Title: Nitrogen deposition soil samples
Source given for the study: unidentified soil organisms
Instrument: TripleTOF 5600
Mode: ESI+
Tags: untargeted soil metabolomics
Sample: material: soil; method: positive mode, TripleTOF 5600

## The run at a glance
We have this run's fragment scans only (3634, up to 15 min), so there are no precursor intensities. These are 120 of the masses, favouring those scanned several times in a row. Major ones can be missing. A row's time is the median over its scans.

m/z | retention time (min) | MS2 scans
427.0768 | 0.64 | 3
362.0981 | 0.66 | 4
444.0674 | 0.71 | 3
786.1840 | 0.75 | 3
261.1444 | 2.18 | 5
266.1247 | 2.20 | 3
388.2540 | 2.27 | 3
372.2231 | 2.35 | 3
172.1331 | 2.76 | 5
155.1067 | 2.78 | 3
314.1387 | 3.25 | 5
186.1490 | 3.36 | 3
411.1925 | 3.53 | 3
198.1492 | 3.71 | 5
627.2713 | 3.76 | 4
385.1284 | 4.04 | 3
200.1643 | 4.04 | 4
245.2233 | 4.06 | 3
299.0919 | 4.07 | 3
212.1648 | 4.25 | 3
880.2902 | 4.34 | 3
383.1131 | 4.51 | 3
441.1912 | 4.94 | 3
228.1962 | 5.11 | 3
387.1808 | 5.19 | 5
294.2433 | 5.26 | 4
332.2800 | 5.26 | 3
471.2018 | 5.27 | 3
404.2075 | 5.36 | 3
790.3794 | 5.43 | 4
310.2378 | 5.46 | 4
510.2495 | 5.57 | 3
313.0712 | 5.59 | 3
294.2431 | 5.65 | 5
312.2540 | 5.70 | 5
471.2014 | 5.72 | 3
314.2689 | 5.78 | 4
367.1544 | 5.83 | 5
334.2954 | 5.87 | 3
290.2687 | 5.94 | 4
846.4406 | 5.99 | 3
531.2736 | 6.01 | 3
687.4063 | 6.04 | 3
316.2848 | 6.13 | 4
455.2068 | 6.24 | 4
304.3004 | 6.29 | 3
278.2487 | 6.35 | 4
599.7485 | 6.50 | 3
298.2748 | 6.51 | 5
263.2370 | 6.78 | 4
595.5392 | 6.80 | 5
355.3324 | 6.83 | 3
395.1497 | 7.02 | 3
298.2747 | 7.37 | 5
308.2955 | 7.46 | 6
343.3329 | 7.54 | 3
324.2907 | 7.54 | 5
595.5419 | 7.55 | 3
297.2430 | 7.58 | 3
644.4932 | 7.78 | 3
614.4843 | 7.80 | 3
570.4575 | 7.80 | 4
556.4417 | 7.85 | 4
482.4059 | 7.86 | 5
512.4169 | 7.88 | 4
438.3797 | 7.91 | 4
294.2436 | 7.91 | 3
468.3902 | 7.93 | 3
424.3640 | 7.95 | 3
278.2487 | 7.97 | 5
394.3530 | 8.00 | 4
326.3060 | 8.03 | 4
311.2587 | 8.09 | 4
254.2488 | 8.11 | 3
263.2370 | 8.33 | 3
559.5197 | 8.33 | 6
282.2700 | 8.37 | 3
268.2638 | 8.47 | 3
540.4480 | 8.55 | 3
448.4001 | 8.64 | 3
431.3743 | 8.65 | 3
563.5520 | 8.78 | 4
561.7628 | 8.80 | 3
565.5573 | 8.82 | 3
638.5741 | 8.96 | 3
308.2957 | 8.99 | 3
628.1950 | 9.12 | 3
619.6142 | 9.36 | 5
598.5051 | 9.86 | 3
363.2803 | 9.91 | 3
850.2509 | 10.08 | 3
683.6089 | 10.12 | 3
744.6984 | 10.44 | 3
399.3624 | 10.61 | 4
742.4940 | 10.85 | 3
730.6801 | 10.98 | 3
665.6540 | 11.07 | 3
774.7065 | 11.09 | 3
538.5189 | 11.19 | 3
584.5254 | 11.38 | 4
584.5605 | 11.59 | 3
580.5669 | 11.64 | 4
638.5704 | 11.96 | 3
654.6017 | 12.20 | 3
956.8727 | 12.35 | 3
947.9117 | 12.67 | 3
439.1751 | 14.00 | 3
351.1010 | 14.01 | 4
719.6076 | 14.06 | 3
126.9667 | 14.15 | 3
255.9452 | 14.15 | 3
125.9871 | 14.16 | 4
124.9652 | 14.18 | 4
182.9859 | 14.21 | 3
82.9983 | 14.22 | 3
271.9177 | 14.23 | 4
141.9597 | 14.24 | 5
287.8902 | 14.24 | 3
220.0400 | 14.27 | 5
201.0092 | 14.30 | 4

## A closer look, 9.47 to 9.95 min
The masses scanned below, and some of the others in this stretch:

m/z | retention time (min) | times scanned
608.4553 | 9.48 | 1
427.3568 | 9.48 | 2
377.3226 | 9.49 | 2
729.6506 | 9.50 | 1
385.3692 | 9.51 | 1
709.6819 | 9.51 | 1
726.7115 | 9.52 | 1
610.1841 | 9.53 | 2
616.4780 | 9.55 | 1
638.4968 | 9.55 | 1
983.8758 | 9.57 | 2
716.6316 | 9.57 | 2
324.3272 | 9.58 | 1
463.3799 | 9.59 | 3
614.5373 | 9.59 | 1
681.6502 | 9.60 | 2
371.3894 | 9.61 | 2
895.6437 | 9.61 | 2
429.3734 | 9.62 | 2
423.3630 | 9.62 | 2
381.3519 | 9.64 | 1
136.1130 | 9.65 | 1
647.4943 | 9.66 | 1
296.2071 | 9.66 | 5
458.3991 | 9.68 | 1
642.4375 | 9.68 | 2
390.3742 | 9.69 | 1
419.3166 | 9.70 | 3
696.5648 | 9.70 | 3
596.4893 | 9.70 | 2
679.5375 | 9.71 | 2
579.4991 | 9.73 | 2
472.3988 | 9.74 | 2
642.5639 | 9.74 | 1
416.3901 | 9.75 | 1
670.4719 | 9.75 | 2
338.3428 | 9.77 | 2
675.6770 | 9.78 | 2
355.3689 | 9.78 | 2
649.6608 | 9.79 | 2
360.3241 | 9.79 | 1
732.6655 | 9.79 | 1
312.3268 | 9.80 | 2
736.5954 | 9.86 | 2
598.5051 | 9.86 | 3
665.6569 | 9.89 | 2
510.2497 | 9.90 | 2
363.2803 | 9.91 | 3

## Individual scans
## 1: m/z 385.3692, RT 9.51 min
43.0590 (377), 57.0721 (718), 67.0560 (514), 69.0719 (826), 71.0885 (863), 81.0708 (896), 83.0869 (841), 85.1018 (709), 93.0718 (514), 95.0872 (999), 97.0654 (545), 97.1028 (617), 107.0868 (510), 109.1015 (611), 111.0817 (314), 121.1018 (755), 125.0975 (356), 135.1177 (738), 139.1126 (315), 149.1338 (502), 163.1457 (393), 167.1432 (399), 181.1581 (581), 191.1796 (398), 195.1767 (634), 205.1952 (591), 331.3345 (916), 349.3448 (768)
Ion C24H49O3+, likely [M+H]+ of C24H48O3; structure open. Estimated probability 0.97. Likely class: Fatty Acyls.
Fragment ions:
  81.0708: C6H9+
  83.0869: C6H11+
  85.1018: C6H13+
  95.0872: C7H11+
  97.0654: C6H9O+
  97.1028: C7H13+
  107.0868: C8H11+
  109.1015: C8H13+
  111.0817: C7H11O+
  121.1018: C9H13+
  125.0975: C8H13O+
  135.1177: C10H15+
  139.1126: C9H15O+
  149.1338: C11H17+
  167.1432: C11H19O+
  181.1581: C12H21O+
  191.1796: C14H23+
  195.1767: C13H23O+
  205.1952: C15H25+
  331.3345: C24H43+ (loss of 3 H2O)
  349.3448: C24H45O+ (loss of 2 H2O)

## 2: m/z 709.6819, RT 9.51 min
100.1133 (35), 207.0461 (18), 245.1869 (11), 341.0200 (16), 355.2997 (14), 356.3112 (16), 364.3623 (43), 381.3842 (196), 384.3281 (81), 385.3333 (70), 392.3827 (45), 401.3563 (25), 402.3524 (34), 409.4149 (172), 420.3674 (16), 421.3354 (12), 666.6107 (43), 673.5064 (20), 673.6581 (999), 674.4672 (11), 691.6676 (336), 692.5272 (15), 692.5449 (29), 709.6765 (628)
Ion C44H89N2O4+, likely [M+H]+ of C44H88N2O4; structure open. Estimated probability 0.90. Likely class: Fatty Acyls.
Chance of each structure for C44H88N2O4 [M+H]+:
  0.13 CCCCCCC(O)CCCCCCCCCCC(=O)NCCCCCCCCNC(=O)CCCCCCCCCCC(O)CCCCCC (in silico)
  0.04 2-hydroxy-N-[4-(2-hydroxyicosanoylamino)butyl]icosanamide, CCCCCCCCCCCCCCCCCCC(O)C(=O)NCCCCNC(=O)C(O)CCCCCCCCCCCCCCCCCC
  0.03 CCCCCCCCC(O)CCCCCCCCCCC(=O)NCCCCCCNC(=O)CCCCCCCCCCC(O)CCCCCC (in silico)
  0.80 not listed
Fragment ions:
  381.3842: C24H49N2O+
  384.3281: C26H42NO+
  385.3333: C23H45O4+
  409.4149: C26H53N2O+
  673.6581: C44H85N2O2+ (loss of 2 H2O)
  691.6676: C44H87N2O3+ (loss of H2O)
  709.6765: C44H89N2O4+ (precursor)

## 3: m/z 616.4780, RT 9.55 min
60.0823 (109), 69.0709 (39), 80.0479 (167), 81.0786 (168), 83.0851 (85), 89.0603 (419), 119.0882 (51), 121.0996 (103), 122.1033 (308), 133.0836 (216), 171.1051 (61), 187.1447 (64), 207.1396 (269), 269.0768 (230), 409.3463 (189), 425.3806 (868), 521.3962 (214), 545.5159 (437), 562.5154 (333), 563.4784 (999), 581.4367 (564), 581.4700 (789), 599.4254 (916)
Small ions: 89.0603 C4H9O2+, 83.0851 C6H11+, 60.0823 C3H10N+. Commonly read as 89.0603 (polyethylene glycol unit), though other structures fit. Formula: undetermined. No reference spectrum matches.

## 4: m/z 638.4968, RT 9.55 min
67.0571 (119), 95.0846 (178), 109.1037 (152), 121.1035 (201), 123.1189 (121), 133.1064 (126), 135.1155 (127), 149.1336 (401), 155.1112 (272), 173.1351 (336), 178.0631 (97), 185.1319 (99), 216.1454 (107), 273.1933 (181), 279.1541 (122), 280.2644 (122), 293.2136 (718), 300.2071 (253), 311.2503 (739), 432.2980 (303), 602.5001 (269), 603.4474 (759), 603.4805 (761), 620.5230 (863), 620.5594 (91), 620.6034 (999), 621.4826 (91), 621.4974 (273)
Small ions: 149.1336 C11H17+. Formula: undetermined. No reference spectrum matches.

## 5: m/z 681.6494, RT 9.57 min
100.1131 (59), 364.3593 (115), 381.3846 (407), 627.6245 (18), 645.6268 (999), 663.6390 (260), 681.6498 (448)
Ion C42H85N2O4+, likely [M+H]+ of C42H84N2O4; structure open. Estimated probability 0.98. Likely class: Fatty Acyls.
Chance of each structure for C42H84N2O4 [M+H]+:
  0.46 CCCCCCC(O)CCCCCCCCCCC(=O)NCCCCCCNC(=O)CCCCCCCCCCC(O)CCCCCC
  0.05 CCCCCCCCC(O)CCCCCCCCC(=O)NCCCCCCNC(=O)CCCCCCCCC(O)CCCCCCCC
  0.49 not listed
Fragment ions:
  100.1131: C6H14N+
  364.3593: C24H46NO+
  381.3846: C24H49N2O+
  645.6268: C42H81N2O2+ (loss of 2 H2O)
  663.6390: C42H83N2O3+ (loss of H2O)
  681.6498: C42H85N2O4+ (precursor)

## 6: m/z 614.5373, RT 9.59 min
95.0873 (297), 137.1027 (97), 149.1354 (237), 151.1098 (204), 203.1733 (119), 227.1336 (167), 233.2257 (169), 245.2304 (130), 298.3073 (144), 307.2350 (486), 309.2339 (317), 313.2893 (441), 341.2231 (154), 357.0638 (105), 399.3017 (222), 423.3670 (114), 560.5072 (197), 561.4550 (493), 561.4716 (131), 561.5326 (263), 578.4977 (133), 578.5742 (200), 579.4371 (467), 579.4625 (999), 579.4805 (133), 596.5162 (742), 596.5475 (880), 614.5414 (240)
Precursor loses 3 H2O to 560.5072. Small ions: 95.0873 C7H11+. Formula: undetermined. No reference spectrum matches.

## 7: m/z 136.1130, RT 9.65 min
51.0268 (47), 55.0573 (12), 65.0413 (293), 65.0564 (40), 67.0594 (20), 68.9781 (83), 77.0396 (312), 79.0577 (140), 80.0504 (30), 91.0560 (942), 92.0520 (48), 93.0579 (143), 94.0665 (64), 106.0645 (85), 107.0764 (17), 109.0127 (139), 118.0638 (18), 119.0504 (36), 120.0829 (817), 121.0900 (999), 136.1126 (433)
Precursor loses C2H7N to 91.0560, C3H9N to 77.0396. Small ions: 94.0665 C6H8N+, 77.0396 C6H5+. Formula: undetermined. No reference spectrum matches.

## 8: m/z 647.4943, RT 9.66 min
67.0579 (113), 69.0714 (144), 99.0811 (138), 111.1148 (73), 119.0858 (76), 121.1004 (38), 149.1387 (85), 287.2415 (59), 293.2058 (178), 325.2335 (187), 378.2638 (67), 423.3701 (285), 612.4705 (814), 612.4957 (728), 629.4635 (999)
Small ions: 149.1387 C5H17N4O+, 119.0858 C9H11+, 69.0714 C5H9+. Formula: undetermined. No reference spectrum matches.

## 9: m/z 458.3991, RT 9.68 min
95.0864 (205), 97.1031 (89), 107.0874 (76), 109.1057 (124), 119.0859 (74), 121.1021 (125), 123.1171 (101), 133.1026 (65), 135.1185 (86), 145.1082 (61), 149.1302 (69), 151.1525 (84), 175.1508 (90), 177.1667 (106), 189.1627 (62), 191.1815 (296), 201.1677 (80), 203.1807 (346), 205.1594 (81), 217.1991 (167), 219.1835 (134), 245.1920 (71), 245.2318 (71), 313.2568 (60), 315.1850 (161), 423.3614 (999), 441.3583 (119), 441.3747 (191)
Ion C30H52NO2+, likely [M+NH4]+ of C30H48O2; structure open. Estimated probability 0.93. Likely class: Prenol lipids.
Fragment ions:
  95.0864: C7H11+
  119.0859: C9H11+
  121.1021: C9H13+
  123.1171: C9H15+
  133.1026: C10H13+
  135.1185: C10H15+
  189.1627: C14H21+
  191.1815: C14H23+
  203.1807: C15H23+
  205.1594: C14H21O+
  245.1920: C17H25O+
  423.3614: C30H47O+ (loss of H2O + NH3)
  441.3747: C30H49O2+ (loss of NH3)

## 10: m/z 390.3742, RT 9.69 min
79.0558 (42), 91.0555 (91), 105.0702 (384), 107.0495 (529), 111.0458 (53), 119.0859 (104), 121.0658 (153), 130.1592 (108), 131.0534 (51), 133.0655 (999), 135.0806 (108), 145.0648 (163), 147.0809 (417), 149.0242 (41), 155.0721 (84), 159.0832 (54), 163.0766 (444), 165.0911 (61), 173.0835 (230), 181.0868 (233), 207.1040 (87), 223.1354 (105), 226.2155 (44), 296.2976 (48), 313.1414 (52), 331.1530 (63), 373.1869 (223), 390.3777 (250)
Ion C26H48NO+, likely [M+H]+ of C26H47NO; structure open. Estimated probability 0.89.
Chance of each structure for C26H47NO [M+H]+:
  0.23 N-octyloctadeca-9,12,15-trienamide, CCC=CCC=CCC=CCCCCCCCC(=O)NCCCCCCCC
  0.04 CCC=CCC=CCC=CCCCCCCCC(=O)N(CCCC)CCCC (in silico)
  0.73 not listed
Fragment ions:
  79.0558: C6H7+
  91.0555: C7H7+
  105.0702: C8H9+
  107.0495: C7H7O+
  119.0859: C9H11+
  121.0658: C8H9O+
  130.1592: C8H20N+
  133.0655: C9H9O+
  135.0806: C9H11O+
  147.0809: C10H11O+
  226.2155: C14H28NO+
  296.2976: C19H38NO+ (loss of C7H10)
  390.3777: C26H48NO+ (precursor)

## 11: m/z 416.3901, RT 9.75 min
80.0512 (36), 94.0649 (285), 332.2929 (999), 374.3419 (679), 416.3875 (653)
[M+H]+ of C28H49NO; probably N-[2,6-di(propan-2-yl)phenyl]hexadecanamide, CCCCCCCCCCCCCCCC(=O)Nc1c(C(C)C)cccc1C(C)C or a near isomer. Estimated probability 0.75. Likely class: Benzene and substituted derivatives.
Fragment ions:
  94.0649: C6H8N+
  332.2929: C22H38NO+ (loss of C6H12)
  374.3419: C25H44NO+ (loss of C3H6)
  416.3875: C28H50NO+ (precursor)

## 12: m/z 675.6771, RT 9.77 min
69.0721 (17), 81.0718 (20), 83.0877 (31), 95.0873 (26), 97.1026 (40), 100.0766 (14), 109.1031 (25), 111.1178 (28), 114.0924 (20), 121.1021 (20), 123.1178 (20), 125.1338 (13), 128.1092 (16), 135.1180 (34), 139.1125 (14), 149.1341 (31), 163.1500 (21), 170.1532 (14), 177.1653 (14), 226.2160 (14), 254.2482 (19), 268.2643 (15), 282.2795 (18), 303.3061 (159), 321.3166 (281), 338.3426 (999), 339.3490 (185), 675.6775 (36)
The ion is C44H87N2O2+. Estimated probability 0.99. Likely class: Fatty Acyls.
Fragment ions:
  303.3061: C22H39+
  321.3166: C22H41O+
  338.3426: C22H44NO+
  675.6775: C44H87N2O2+ (precursor)

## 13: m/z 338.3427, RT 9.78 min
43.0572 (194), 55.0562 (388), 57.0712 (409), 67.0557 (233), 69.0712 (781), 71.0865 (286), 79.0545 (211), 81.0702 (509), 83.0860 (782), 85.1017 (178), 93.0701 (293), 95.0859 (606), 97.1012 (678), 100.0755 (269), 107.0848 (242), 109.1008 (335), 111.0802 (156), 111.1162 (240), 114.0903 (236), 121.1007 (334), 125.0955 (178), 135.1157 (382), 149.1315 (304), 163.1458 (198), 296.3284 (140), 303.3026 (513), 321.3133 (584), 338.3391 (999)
The ion is C22H44NO+. Estimated probability 1.00. Likely class: Fatty Acyls.
Fragment ions:
  57.0712: C4H9+
  67.0557: C5H7+
  69.0712: C5H9+
  71.0865: C5H11+
  79.0545: C6H7+
  81.0702: C6H9+
  83.0860: C6H11+
  85.1017: C6H13+
  93.0701: C7H9+
  95.0859: C7H11+
  97.1012: C7H13+
  100.0755: C5H10NO+
  107.0848: C8H11+
  109.1008: C8H13+
  111.0802: C7H11O+
  111.1162: C8H15+
  114.0903: C6H12NO+
  121.1007: C9H13+
  125.0955: C8H13O+
  135.1157: C10H15+
  149.1315: C11H17+
  303.3026: C22H39+ (loss of H2O + NH3)
  321.3133: C22H41O+ (loss of NH3)
  338.3391: C22H44NO+ (precursor)

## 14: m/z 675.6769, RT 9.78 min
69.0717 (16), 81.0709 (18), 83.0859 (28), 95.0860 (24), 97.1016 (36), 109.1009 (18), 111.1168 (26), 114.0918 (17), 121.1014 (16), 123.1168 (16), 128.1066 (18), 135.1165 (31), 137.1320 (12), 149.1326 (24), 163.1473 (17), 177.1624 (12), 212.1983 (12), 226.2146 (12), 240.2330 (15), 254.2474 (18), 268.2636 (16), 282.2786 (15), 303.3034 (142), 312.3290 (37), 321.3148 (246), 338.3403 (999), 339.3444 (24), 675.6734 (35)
The ion is C44H87N2O2+. Estimated probability 0.98.
Fragment ions:
  321.3148: C22H41O+
  338.3403: C22H44NO+
  675.6734: C44H87N2O2+ (precursor)

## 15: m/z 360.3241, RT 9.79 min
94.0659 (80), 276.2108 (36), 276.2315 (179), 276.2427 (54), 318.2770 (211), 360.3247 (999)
Ion C24H42NO+, likely [M+H]+ of C24H41NO; structure open. Estimated probability 0.98. Likely class: Benzene and substituted derivatives.
Chance of each structure for C24H41NO [M+H]+:
  0.17 CCCCCCCCCCCC(=O)Nc1c(C(C)C)cccc1C(C)C (in silico)
  0.83 not listed
Fragment ions:
  94.0659: C6H8N+
  276.2315: C18H30NO+ (loss of C6H12)
  318.2770: C21H36NO+ (loss of C3H6)
  360.3247: C24H42NO+ (precursor)

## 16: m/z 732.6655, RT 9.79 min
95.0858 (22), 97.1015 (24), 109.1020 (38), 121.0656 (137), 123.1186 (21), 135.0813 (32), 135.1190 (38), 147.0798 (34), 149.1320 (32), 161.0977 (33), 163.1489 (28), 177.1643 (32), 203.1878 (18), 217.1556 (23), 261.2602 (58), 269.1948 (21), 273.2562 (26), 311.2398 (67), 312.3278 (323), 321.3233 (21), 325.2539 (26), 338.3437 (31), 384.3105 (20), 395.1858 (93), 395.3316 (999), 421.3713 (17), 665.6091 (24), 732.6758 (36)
Best ion formula, uncertain: C50H86NO2+. Estimated probability 0.61.
Fragment ions:
  121.0656: C8H9O+
  261.2602: C19H33+
  311.2398: C22H31O+
  312.3278: C20H42NO+
  395.3316: C28H43O+

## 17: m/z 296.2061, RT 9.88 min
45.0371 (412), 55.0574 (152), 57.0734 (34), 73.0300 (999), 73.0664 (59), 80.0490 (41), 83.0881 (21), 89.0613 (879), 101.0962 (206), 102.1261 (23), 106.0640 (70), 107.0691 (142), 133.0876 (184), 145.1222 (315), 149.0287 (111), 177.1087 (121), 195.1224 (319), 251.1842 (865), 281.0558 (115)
Ion C13H30NO6+, likely [M+NH4]+ of C13H26O6; structure open. Estimated probability 0.91.
Chance of each structure for C13H26O6 [M+NH4]+:
  0.22 CCCCOCCOCCOCCOCCOC=O (in silico)
  0.78 not listed
Fragment ions:
  73.0300: C3H5O2+
  73.0664: C4H9O+
  89.0613: C4H9O2+
  101.0962: C6H13O+
  107.0691: C4H11O3+
  133.0876: C6H13O3+
  145.1222: C8H17O2+
  195.1224: C8H19O5+
  251.1842: C12H27O5+ (loss of CH3NO)

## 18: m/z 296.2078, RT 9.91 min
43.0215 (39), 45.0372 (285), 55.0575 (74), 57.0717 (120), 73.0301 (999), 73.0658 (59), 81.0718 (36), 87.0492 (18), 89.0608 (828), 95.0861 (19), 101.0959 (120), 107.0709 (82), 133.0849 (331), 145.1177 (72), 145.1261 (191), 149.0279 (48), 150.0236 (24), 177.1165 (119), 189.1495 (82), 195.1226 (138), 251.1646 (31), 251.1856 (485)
Ion C13H30NO6+, likely [M+NH4]+ of C13H26O6; structure open. Estimated probability 0.91.
Chance of each structure for C13H26O6 [M+NH4]+:
  0.22 CCCCOCCOCCOCCOCCOC=O (in silico)
  0.78 not listed
Fragment ions:
  73.0301: C3H5O2+
  73.0658: C4H9O+
  89.0608: C4H9O2+
  101.0959: C6H13O+
  107.0709: C4H11O3+
  133.0849: C6H13O3+
  189.1495: C10H21O3+
  195.1226: C8H19O5+
  251.1856: C12H27O5+ (loss of CH3NO)

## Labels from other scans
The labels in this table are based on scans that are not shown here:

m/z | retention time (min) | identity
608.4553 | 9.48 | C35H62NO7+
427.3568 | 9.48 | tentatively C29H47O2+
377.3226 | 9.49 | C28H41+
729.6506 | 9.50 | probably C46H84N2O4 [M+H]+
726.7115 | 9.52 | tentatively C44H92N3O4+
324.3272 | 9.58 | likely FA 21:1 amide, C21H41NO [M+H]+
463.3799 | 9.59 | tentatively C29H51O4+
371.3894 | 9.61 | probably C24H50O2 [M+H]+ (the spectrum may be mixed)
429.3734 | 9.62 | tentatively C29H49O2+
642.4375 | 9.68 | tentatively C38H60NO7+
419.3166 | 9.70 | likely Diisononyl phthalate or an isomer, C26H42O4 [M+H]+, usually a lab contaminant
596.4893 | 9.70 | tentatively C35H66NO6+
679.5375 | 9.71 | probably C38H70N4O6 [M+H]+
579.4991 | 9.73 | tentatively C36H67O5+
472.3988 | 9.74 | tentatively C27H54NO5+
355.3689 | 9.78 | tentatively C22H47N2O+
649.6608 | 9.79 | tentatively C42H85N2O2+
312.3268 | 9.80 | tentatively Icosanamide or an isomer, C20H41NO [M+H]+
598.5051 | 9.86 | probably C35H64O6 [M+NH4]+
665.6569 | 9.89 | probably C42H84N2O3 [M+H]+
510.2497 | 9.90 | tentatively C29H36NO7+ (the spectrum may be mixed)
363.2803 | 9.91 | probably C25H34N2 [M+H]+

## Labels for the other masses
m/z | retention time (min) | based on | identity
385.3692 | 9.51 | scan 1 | probably C24H48O3 [M+H]+
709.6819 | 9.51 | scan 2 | probably C44H88N2O4 [M+H]+
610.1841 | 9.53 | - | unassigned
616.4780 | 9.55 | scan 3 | unassigned
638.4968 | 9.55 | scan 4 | unassigned
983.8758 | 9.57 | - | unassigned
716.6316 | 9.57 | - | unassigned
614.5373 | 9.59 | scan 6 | unassigned
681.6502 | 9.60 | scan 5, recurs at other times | probably C42H84N2O4 [M+H]+ (perhaps background, or a peak's tail)
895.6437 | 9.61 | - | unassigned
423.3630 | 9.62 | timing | probably [M+H-H2O]+ of the molecule that gives 458.3991 (C30H48O2)
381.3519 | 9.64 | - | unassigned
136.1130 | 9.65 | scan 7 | unassigned
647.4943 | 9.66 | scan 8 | unassigned
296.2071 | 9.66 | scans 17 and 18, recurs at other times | probably C13H26O6 [M+NH4]+ (perhaps background, or a peak's tail)
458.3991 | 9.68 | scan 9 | probably C30H48O2 [M+NH4]+
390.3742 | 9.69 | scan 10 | probably C26H47NO [M+H]+
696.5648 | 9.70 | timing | probably [M+NH4]+ of the molecule that gives 679.5375 (C38H70N4O6)
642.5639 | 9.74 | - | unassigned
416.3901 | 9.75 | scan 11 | likely N-[2,6-di(propan-2-yl)phenyl]hexadecanamide or an isomer, C28H49NO [M+H]+
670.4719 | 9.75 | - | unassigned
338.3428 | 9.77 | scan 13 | C22H44NO+
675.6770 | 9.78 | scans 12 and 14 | C44H87N2O2+
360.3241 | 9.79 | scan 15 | probably C24H41NO [M+H]+
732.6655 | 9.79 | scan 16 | tentatively C50H86NO2+
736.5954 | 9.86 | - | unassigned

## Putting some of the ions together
- At 9.68 min, 2 masses probably come from one molecule, C30H48O2: 458.3991 [M+NH4]+ and 423.3630 [M+H-H2O]+.
- At 9.71 min, 2 masses probably come from one molecule, C38H70N4O6: 679.5375 [M+H]+ and 696.5648 [M+NH4]+.